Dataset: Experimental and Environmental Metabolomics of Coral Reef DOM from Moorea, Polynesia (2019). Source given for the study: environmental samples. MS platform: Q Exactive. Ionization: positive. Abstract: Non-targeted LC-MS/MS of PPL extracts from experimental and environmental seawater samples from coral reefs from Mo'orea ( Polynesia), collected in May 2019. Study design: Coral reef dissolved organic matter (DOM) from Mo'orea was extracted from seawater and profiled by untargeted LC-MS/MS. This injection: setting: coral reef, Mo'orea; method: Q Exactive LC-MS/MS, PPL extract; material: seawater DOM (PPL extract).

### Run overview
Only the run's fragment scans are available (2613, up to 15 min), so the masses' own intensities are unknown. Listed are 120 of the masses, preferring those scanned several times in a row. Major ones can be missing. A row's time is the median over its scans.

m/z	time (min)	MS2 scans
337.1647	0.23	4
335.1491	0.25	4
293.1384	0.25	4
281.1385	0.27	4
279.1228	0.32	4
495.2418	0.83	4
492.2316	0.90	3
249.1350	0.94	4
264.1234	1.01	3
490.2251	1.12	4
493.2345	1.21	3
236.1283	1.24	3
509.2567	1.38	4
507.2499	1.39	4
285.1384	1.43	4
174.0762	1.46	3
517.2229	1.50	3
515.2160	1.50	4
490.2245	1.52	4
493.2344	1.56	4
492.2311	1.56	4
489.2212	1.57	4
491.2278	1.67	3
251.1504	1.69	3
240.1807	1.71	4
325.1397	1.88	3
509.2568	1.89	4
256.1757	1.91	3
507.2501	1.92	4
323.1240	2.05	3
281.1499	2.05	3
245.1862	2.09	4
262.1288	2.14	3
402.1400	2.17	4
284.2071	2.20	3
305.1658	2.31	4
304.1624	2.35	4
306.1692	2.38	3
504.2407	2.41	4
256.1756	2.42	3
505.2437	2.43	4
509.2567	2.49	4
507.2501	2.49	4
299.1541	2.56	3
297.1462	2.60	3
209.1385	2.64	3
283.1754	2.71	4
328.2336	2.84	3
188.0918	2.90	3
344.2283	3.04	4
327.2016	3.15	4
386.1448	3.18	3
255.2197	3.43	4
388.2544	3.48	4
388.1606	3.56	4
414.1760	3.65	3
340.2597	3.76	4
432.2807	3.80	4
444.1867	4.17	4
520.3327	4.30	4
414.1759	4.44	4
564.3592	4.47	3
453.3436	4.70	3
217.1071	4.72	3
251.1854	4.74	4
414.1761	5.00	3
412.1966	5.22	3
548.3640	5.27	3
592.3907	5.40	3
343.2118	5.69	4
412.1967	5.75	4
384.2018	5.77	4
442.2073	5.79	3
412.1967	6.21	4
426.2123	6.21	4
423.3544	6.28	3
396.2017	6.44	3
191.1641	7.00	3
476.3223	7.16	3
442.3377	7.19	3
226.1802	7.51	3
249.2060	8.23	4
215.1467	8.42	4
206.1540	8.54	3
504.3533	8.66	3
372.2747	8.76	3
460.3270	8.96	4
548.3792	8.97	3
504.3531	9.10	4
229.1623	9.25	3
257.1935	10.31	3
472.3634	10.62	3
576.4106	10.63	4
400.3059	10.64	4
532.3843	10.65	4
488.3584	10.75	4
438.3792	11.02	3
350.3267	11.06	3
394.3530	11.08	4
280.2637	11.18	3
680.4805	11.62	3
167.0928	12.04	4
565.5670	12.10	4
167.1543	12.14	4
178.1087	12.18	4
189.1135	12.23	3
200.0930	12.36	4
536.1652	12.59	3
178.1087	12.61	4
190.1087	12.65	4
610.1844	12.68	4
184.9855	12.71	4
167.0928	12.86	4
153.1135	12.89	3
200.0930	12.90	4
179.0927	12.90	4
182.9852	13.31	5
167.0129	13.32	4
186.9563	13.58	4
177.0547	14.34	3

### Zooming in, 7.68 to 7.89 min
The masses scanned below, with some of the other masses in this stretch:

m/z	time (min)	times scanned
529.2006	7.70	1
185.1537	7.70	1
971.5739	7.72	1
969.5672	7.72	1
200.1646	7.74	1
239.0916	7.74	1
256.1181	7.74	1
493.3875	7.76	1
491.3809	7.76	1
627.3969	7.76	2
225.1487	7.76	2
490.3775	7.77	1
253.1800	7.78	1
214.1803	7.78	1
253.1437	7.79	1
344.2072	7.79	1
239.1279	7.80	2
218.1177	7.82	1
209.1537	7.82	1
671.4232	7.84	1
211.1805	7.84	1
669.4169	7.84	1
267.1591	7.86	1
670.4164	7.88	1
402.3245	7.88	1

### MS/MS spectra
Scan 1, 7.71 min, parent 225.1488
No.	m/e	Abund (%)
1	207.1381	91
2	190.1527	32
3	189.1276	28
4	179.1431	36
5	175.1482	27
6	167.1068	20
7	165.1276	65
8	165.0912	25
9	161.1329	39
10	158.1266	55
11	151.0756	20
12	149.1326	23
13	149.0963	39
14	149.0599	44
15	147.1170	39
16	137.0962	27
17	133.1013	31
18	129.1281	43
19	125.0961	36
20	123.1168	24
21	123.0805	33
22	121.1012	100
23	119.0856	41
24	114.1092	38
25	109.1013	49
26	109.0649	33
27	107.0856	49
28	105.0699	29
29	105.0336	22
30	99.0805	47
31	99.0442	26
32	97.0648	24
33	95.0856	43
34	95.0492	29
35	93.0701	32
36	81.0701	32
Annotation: Likely formula C13H20O3 ([M+H]+, ion C13H21O3+). Estimated probability 0.89.
Fragment ions:
- 81.0701: C6H9+
- 93.0701: C7H9+
- 95.0492: C6H7O+
- 95.0856: C7H11+
- 97.0648: C6H9O+
- 99.0442: C5H7O2+
- 99.0805: C6H11O+
- 105.0336: C7H5O+
- 105.0699: C8H9+
- 107.0856: C8H11+
- 109.0649: C7H9O+
- 109.1013: C8H13+
- 119.0856: C9H11+
- 121.1012: C9H13+
- 123.0805: C8H11O+
- 123.1168: C9H15+
- 125.0961: C8H13O+
- 129.1281: C8H17O+ (C5H4O2 lost)
- 133.1013: C10H13+ (C3H8O3 lost)
- 137.0962: C9H13O+ (C4H8O2 lost)
- 147.1170: C11H15+ (C2H6O3 lost)
- 149.0963: C10H13O+ (C3H8O2 lost)
- 149.1326: C11H17+ (C2H4O3 lost)
- 151.0756: C9H11O2+ (C4H10O lost)
- 161.1329: C12H17+ (CH2O2 + H2O lost)
- 165.0912: C10H13O2+ (C3H8O lost)
- 165.1276: C11H17O+ (C2H4O2 lost)
- 167.1068: C10H15O2+ (C3H6O lost)
- 179.1431: C12H19O+ (CH2O2 lost)
- 189.1276: C13H17O+ (2 H2O lost)
- 207.1381: C13H19O2+ (H2O lost)

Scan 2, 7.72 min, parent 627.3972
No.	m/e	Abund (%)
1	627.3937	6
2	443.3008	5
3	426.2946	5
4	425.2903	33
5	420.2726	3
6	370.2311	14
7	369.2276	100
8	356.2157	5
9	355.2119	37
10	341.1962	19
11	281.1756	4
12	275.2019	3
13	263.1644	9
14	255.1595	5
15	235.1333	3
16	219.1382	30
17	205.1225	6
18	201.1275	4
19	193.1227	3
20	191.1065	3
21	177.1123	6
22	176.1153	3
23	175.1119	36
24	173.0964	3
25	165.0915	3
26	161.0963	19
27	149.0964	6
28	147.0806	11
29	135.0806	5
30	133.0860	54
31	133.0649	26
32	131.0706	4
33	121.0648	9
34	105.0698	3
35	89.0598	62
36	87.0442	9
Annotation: Low-mass fragments fit 149.0964 C10H13O+, 135.0806 C9H11O+, 133.0860 C6H13O3+, 121.0648 C8H9O+, 89.0598 C4H9O2+, 87.0442 C4H7O2+. Commonly read as 133.0860 (polyethylene glycol unit), 89.0598 (polyethylene glycol unit), though other structures fit. Formula candidates: C31H55N4O9+ 0.38. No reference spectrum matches.

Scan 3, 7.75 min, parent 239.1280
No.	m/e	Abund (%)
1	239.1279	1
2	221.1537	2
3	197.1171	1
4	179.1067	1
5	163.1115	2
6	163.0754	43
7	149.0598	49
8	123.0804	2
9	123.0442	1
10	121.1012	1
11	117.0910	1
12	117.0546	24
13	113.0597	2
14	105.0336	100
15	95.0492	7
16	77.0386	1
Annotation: Likely formula C13H18O4 ([M+H]+, ion C13H19O4+). Estimated probability 0.98. Likely class: Benzene and substituted derivatives.
Fragment ions:
- 95.0492: C6H7O+
- 105.0336: C7H5O+
- 117.0546: C5H9O3+
- 149.0598: C9H9O2+ (C4H10O2 lost)
- 163.0754: C10H11O2+ (C3H8O2 lost)
- 239.1279: precursor

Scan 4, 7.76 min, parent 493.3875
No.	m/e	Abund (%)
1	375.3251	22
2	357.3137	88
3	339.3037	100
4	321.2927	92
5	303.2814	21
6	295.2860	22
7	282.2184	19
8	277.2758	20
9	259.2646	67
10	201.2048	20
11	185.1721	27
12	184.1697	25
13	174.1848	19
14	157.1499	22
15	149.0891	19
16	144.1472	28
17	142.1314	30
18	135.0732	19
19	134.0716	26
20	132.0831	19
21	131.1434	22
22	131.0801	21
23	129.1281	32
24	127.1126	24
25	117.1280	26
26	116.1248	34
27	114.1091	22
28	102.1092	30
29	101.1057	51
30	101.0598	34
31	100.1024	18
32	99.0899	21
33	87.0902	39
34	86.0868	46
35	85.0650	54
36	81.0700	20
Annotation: Low-mass fragments fit 174.1848 C10H24NO+, 134.0716 C7H8N3+, 131.1434 C8H19O+, 117.1280 C7H17O+, 101.0598 C5H9O2+, 85.0650 C5H9O+, 81.0700 C6H9+. Formula: undetermined. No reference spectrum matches.

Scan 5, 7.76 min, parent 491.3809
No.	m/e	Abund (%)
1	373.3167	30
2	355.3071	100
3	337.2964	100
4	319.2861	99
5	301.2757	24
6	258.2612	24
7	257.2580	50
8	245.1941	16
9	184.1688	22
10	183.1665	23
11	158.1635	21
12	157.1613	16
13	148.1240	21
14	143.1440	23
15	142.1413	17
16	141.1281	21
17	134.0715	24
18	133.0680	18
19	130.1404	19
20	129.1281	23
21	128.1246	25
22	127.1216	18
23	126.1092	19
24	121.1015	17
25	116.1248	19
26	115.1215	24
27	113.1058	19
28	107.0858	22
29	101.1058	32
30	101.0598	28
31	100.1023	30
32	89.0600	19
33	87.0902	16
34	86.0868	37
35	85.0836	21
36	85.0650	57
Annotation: Low-mass fragments fit 134.0715 C7H8N3+, 121.1015 C9H13+, 107.0858 C8H11+, 101.0598 C5H9O2+, 89.0600 C4H9O2+, 85.0650 C5H9O+. Commonly read as 89.0600 (polyethylene glycol unit), though other structures fit. Formula: undetermined. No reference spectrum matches.

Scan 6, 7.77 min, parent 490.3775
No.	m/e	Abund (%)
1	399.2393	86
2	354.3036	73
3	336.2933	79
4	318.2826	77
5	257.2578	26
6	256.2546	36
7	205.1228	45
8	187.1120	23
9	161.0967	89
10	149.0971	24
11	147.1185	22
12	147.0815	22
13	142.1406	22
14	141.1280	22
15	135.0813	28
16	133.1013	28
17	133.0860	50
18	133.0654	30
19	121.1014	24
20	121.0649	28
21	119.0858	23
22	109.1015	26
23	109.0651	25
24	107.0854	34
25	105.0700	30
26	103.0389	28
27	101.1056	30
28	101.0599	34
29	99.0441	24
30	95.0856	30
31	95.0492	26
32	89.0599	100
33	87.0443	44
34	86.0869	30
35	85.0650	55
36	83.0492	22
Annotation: Low-mass fragments fit 141.1280 C9H17O+, 133.1013 C10H13+, 133.0860 C6H13O3+, 121.1014 C9H13+, 121.0649 C8H9O+, 119.0858 C9H11+, 109.1015 C8H13+, 109.0651 C7H9O+, 107.0854 C8H11+, 105.0700 C8H9+, 103.0389 C4H7O3+, 101.0599 C5H9O2+, 99.0441 C5H7O2+, 95.0856 C7H11+, 95.0492 C6H7O+, 89.0599 C4H9O2+, 87.0443 C4H7O2+, 85.0650 C5H9O+, 83.0492 C5H7O+. Commonly read as 133.0860 (polyethylene glycol unit), 89.0599 (polyethylene glycol unit), though other structures fit. Formula: undetermined. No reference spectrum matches.

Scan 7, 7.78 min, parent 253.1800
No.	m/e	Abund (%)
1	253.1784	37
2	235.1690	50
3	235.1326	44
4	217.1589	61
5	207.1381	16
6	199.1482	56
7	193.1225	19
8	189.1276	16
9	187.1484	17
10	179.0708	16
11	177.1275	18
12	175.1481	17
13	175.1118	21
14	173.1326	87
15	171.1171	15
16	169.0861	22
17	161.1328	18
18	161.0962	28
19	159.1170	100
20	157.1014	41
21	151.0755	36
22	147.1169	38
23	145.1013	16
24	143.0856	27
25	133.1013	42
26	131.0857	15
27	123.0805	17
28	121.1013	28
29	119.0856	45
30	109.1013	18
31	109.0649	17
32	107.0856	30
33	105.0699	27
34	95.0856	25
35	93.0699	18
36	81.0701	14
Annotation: Likely formula C15H24O3 ([M+H]+, ion C15H25O3+). Estimated probability 0.84.
Fragment ions:
- 81.0701: C6H9+
- 93.0699: C7H9+
- 95.0856: C7H11+
- 105.0699: C8H9+
- 107.0856: C8H11+
- 109.0649: C7H9O+
- 109.1013: C8H13+
- 119.0856: C9H11+
- 121.1013: C9H13+
- 123.0805: C8H11O+
- 131.0857: C10H11+
- 133.1013: C10H13+
- 147.1169: C11H15+
- 151.0755: C9H11O2+
- 157.1014: C12H13+
- 159.1170: C12H15+
- 161.1328: C12H17+ (C3H8O3 lost)
- 169.0861: C9H13O3+ (C6H12 lost)
- 171.1171: C13H15+
- 173.1326: C13H17+
- 175.1118: C12H15O+
- 175.1481: C13H19+ (C2H6O3 lost)
- 177.1275: C12H17O+ (C3H8O2 lost)
- 187.1484: C14H19+
- 189.1276: C13H17O+
- 193.1225: C12H17O2+ (C3H8O lost)
- 199.1482: C15H19+ (3 H2O lost)
- 207.1381: C13H19O2+ (C2H6O lost)
- 217.1589: C15H21O+ (2 H2O lost)
- 235.1690: C15H23O2+ (H2O lost)
- 253.1784: precursor

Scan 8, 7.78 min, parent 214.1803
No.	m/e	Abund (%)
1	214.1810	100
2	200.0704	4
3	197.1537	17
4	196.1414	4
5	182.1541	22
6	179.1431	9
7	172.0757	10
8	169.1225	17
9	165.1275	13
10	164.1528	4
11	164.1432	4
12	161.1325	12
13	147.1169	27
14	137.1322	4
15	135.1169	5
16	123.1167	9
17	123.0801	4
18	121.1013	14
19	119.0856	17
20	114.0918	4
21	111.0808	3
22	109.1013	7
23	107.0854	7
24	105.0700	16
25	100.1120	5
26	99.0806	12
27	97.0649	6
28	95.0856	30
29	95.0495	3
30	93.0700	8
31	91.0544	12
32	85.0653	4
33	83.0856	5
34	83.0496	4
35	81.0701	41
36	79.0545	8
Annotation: The ion is C12H24NO2+. Estimated probability 1.00.
Fragment ions:
- 79.0545: C6H7+
- 81.0701: C6H9+
- 83.0496: C5H7O+
- 83.0856: C6H11+
- 85.0653: C5H9O+
- 91.0544: C7H7+
- 93.0700: C7H9+
- 95.0495: C6H7O+
- 95.0856: C7H11+
- 97.0649: C6H9O+
- 99.0806: C6H11O+
- 100.1120: C6H14N+
- 105.0700: C8H9+
- 107.0854: C8H11+
- 109.1013: C8H13+
- 111.0808: C7H11O+
- 114.0918: C6H12NO+
- 119.0856: C9H11+
- 121.1013: C9H13+
- 123.1167: C9H15+ (C3H9NO2 lost)
- 135.1169: C10H15+
- 137.1322: C10H17+ (C2H7NO2 lost)
- 147.1169: C11H15+
- 161.1325: C12H17+ (2 H2O + NH3 lost)
- 164.1432: C11H18N+
- 165.1275: C11H17O+
- 169.1225: C10H17O2+ (C2H7N lost)
- 179.1431: C12H19O+ (H2O + NH3 lost)
- 182.1541: C11H20NO+ (CH4O lost)
- 197.1537: C12H21O2+ (NH3 lost)
- 214.1810: precursor

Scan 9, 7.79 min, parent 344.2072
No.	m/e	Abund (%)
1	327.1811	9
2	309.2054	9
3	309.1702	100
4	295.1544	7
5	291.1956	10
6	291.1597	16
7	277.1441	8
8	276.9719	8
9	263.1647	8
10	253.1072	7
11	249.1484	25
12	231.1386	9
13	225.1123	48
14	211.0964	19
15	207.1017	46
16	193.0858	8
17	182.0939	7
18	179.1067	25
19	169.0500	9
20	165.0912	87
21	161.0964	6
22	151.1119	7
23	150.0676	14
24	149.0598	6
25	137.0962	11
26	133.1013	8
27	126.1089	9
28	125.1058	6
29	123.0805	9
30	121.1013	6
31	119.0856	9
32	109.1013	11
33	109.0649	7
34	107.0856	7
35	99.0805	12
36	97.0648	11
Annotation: Likely formula C17H26O6 ([M+NH4]+, ion C17H30NO6+). Estimated probability 0.96.
Fragment ions:
- 97.0648: C6H9O+
- 99.0805: C6H11O+
- 107.0856: C8H11+
- 109.0649: C7H9O+
- 109.1013: C8H13+
- 119.0856: C9H11+
- 121.1013: C9H13+
- 123.0805: C8H11O+
- 133.1013: C10H13+
- 137.0962: C9H13O+
- 149.0598: C9H9O2+
- 150.0676: C9H10O2+•
- 151.1119: C10H15O+
- 161.0964: C11H13O+
- 165.0912: C10H13O2+
- 169.0500: C8H9O4+
- 179.1067: C11H15O2+
- 211.0964: C11H15O4+
- 225.1123: C12H17O4+
- 231.1386: C15H19O2+
- 249.1484: C15H21O3+
- 263.1647: C16H23O3+
- 277.1441: C16H21O4+
- 291.1597: C17H23O4+ (2 H2O + NH3 lost)
- 295.1544: C16H23O5+
- 309.1702: C17H25O5+ (H2O + NH3 lost)
- 327.1811: C17H27O6+ (NH3 lost)

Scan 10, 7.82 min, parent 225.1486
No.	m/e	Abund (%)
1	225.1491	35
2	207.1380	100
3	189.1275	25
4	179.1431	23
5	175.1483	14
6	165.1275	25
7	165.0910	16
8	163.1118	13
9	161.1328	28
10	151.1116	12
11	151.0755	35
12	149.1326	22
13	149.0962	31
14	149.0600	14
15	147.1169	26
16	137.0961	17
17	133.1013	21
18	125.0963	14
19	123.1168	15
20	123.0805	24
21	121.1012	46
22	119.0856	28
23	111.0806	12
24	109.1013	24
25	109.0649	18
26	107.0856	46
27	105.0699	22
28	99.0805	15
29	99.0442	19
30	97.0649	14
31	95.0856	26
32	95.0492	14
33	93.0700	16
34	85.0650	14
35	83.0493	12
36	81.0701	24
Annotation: Likely formula C13H20O3 ([M+H]+, ion C13H21O3+). Estimated probability 0.92.
Fragment ions:
- 81.0701: C6H9+
- 83.0493: C5H7O+
- 85.0650: C5H9O+
- 93.0700: C7H9+
- 95.0492: C6H7O+
- 95.0856: C7H11+
- 97.0649: C6H9O+
- 99.0442: C5H7O2+
- 99.0805: C6H11O+
- 105.0699: C8H9+
- 107.0856: C8H11+
- 109.0649: C7H9O+
- 109.1013: C8H13+
- 111.0806: C7H11O+
- 119.0856: C9H11+
- 121.1012: C9H13+
- 123.0805: C8H11O+
- 123.1168: C9H15+
- 125.0963: C8H13O+
- 133.1013: C10H13+ (C3H8O3 lost)
- 137.0961: C9H13O+ (C4H8O2 lost)
- 147.1169: C11H15+ (C2H6O3 lost)
- 149.0962: C10H13O+ (C3H8O2 lost)
- 149.1326: C11H17+ (C2H4O3 lost)
- 151.0755: C9H11O2+ (C4H10O lost)
- 151.1116: C10H15O+ (C3H6O2 lost)
- 161.1328: C12H17+ (CH2O2 + H2O lost)
- 163.1118: C11H15O+ (C2H6O2 lost)
- 165.0910: C10H13O2+ (C3H8O lost)
- 165.1275: C11H17O+ (C2H4O2 lost)
- 179.1431: C12H19O+ (CH2O2 lost)
- 189.1275: C13H17O+ (2 H2O lost)
- 207.1380: C13H19O2+ (H2O lost)
- 225.1491: precursor

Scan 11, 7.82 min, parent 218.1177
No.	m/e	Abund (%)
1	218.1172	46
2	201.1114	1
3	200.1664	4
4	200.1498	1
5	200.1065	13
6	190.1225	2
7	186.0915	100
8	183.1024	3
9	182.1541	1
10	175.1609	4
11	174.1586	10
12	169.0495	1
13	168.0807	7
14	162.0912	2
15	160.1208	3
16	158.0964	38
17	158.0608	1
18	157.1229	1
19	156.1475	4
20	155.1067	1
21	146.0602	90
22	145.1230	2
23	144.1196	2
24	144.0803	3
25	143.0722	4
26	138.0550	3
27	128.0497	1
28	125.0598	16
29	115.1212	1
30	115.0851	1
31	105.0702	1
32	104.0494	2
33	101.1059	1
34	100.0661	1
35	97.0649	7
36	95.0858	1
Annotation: Likely formula C13H15NO2 ([M+H]+, ion C13H16NO2+). Estimated probability 0.77.
Fragment ions:
- 97.0649: C6H9O+
- 125.0598: C7H9O2+ (C6H7N lost)
- 146.0602: C9H8NO+ (C4H8O lost)
- 158.0964: C11H12N+ (C2H4O2 lost)
- 168.0807: C12H10N+
- 186.0915: C12H12NO+ (CH4O lost)
- 200.1065: C13H14NO+ (H2O lost)
- 218.1172: precursor

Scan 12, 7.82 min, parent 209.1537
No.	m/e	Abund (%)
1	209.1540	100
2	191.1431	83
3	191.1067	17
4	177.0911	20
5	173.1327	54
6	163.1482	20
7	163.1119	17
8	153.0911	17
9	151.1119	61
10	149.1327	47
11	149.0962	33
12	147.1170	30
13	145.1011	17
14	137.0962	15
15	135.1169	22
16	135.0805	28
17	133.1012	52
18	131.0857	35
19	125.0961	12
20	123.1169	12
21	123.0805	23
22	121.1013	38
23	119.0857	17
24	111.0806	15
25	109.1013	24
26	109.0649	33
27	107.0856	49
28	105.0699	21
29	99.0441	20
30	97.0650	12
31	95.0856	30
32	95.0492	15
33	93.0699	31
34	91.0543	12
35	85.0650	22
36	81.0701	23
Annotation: The ion is C13H21O2+. Estimated probability 1.00.
Fragment ions:
- 81.0701: C6H9+
- 85.0650: C5H9O+
- 91.0543: C7H7+
- 93.0699: C7H9+
- 95.0492: C6H7O+
- 95.0856: C7H11+
- 97.0650: C6H9O+
- 99.0441: C5H7O2+
- 105.0699: C8H9+
- 107.0856: C8H11+
- 109.0649: C7H9O+
- 109.1013: C8H13+
- 111.0806: C7H11O+ (C6H10O lost)
- 119.0857: C9H11+ (C4H10O2 lost)
- 121.1013: C9H13+ (C4H8O2 lost)
- 123.0805: C8H11O+ (C5H10O lost)
- 123.1169: C9H15+ (C4H6O2 lost)
- 125.0961: C8H13O+ (C5H8O lost)
- 131.0857: C10H11+
- 133.1012: C10H13+ (C3H8O2 lost)
- 135.0805: C9H11O+ (C4H10O lost)
- 135.1169: C10H15+ (C3H6O2 lost)
- 137.0962: C9H13O+ (C4H8O lost)
- 145.1011: C11H13+
- 147.1170: C11H15+ (C2H6O2 lost)
- 149.0962: C10H13O+ (C3H8O lost)
- 149.1327: C11H17+ (C2H4O2 lost)
- 151.1119: C10H15O+ (C3H6O lost)
- 153.0911: C9H13O2+ (C4H8 lost)
- 163.1119: C11H15O+ (C2H6O lost)
- 163.1482: C12H19+ (CH2O2 lost)
- 173.1327: C13H17+ (2 H2O lost)
- 191.1431: C13H19O+ (H2O lost)
- 209.1540: precursor

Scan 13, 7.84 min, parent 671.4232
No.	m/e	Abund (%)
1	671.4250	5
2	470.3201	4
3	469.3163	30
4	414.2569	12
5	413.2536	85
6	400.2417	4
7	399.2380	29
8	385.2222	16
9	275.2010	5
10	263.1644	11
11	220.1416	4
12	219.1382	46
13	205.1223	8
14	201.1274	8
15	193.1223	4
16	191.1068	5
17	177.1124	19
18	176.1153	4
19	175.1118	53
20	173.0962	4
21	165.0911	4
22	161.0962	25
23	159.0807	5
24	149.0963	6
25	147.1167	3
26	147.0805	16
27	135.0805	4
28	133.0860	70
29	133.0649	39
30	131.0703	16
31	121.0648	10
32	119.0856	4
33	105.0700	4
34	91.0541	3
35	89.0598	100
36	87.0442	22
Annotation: Formula candidates: C33H59N4O10+ 0.66. Top candidate: [M+H]+ of C33H58N4O10. Under C33H59N4O10+: assigned product ions: 469.3163 C26H45O7+, 413.2536 C22H37O7+, 399.2380 C21H35O7+, 385.2222 C20H33O7+, 275.2010 C18H27O2+, 263.1644 C16H23O3+, 219.1382 C14H19O2+, 205.1223 C13H17O2+, 201.1274 C14H17O+, 191.1068 C12H15O2+, 177.1124 C8H17O4+, 175.1118 C12H15O+, 161.0962 C11H13O+, 159.0807 C11H11O+, 149.0963 C10H13O+, 147.0805 C10H11O+, 135.0805 C9H11O+, 133.0860 C6H13O3+, 133.0649 C9H9O+, 131.0703 C6H11O3+, 121.0648 C8H9O+, 105.0700 C8H9+, 89.0598 C4H9O2+, 87.0442 C4H7O2+. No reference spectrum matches.

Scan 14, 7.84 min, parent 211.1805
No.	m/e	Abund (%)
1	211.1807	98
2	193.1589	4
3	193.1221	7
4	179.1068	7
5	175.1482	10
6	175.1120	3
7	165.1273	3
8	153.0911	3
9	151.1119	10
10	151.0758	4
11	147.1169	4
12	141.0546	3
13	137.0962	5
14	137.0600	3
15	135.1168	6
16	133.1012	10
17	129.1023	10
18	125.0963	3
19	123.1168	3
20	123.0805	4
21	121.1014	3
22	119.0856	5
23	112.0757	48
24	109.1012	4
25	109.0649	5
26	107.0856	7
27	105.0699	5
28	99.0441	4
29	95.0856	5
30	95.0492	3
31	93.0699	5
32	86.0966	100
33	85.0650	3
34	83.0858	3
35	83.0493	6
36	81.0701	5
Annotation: [M+H]+ of C12H22N2O; a weak lead is N-cyclohexylpiperidine-1-carboxamide, O=C(NC1CCCCC1)N1CCCCC1 or something close to it. Estimated probability 0.51.
Chance of each structure for C12H22N2O [M+H]+:
- N-cyclohexylpiperidine-1-carboxamide, O=C(NC1CCCCC1)N1CCCCC1 27%
- not listed 73%
Fragment ions:
- 81.0701: C6H9+
- 83.0493: C5H7O+
- 86.0966: C5H12N+
- 93.0699: C7H9+
- 95.0856: C7H11+
- 105.0699: C8H9+
- 107.0856: C8H11+
- 109.0649: C7H9O+
- 112.0757: C6H10NO+ (C6H13N lost)
- 119.0856: C9H11+
- 123.0805: C8H11O+ (C4H12N2 lost)
- 129.1023: C6H13N2O+ (C6H10 lost)
- 133.1012: C10H13+
- 135.1168: C10H15+ (C2H8N2O lost)
- 137.0962: C9H13O+ (C3H10N2 lost)
- 147.1169: C11H15+
- 151.1119: C10H15O+ (C2H8N2 lost)
- 211.1807: precursor

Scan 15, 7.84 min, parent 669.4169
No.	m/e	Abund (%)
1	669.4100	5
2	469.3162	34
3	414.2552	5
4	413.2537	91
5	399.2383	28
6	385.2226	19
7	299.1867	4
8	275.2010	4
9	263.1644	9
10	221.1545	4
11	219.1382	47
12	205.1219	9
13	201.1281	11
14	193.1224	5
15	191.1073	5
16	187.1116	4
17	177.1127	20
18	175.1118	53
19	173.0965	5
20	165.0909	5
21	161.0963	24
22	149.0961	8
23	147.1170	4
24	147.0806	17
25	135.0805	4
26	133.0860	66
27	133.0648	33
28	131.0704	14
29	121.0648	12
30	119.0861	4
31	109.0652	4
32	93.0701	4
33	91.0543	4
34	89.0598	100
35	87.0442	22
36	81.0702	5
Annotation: Low-mass fragments fit 149.0961 C10H13O+, 133.0860 C6H13O3+, 131.0704 C6H11O3+, 121.0648 C8H9O+, 89.0598 C4H9O2+, 87.0442 C4H7O2+, 81.0702 C6H9+. Commonly read as 133.0860 (polyethylene glycol unit), 89.0598 (polyethylene glycol unit), though other structures fit. Formula candidates: C34H62NaO11+ 0.15. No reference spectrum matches.

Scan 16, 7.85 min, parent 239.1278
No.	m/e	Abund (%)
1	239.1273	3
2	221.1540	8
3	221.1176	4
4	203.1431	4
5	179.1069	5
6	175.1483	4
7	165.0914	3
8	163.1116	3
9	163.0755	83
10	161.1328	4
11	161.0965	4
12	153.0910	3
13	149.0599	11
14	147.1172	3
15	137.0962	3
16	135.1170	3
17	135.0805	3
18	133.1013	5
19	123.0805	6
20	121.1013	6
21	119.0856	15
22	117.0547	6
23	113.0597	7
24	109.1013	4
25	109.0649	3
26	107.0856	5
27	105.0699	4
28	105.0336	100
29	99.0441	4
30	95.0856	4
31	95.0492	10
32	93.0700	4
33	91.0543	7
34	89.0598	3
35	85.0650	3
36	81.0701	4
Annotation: Likely formula C13H18O4 ([M+H]+, ion C13H19O4+). Estimated probability 0.98. Likely class: Benzene and substituted derivatives.
Fragment ions:
- 81.0701: C6H9+
- 91.0543: C7H7+
- 93.0700: C7H9+
- 95.0492: C6H7O+
- 95.0856: C7H11+
- 99.0441: C5H7O2+
- 105.0336: C7H5O+
- 107.0856: C8H11+
- 113.0597: C6H9O2+
- 117.0547: C5H9O3+
- 119.0856: C9H11+
- 121.1013: C9H13+
- 123.0805: C8H11O+
- 133.1013: C10H13+
- 149.0599: C9H9O2+ (C4H10O2 lost)
- 163.0755: C10H11O2+ (C3H8O2 lost)
- 179.1069: C11H15O2+ (C2H4O2 lost)
- 221.1176: C13H17O3+ (H2O lost)
- 239.1273: precursor

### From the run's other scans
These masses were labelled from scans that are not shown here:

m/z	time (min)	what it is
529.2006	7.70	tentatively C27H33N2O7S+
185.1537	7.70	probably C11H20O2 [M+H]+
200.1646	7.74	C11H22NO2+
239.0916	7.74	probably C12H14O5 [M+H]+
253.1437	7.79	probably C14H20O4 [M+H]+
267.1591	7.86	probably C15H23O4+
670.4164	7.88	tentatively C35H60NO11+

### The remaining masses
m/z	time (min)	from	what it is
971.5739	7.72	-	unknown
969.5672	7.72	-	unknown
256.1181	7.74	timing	probably [M+NH4]+ of the molecule that gives 239.0916 (C12H14O5)
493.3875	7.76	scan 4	unknown
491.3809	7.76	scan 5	unknown
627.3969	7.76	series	likely a PEG-type polymer or detergent, one of a series 44.026 Da apart in neutral mass
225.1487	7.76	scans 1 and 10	probably C13H20O3 [M+H]+
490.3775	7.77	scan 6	unknown
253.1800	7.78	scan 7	probably C15H24O3 [M+H]+
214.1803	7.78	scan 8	C12H24NO2+
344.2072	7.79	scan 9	probably C17H26O6 [M+NH4]+
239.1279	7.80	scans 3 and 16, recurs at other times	probably C13H18O4 [M+H]+ (perhaps background, or a peak's tail)
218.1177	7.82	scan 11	probably C13H15NO2 [M+H]+
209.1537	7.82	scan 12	C13H21O2+
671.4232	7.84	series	likely a PEG-type polymer or detergent, one of a series 44.026 Da apart in neutral mass
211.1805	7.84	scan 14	tentatively N-cyclohexylpiperidine-1-carboxamide or an isomer, C12H22N2O [M+H]+, usually a lab contaminant
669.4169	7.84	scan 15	unknown
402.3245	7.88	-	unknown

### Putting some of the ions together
- At 7.74 min, 2 masses probably come from one molecule, C12H14O5: 239.0916 [M+H]+ and 256.1181 [M+NH4]+.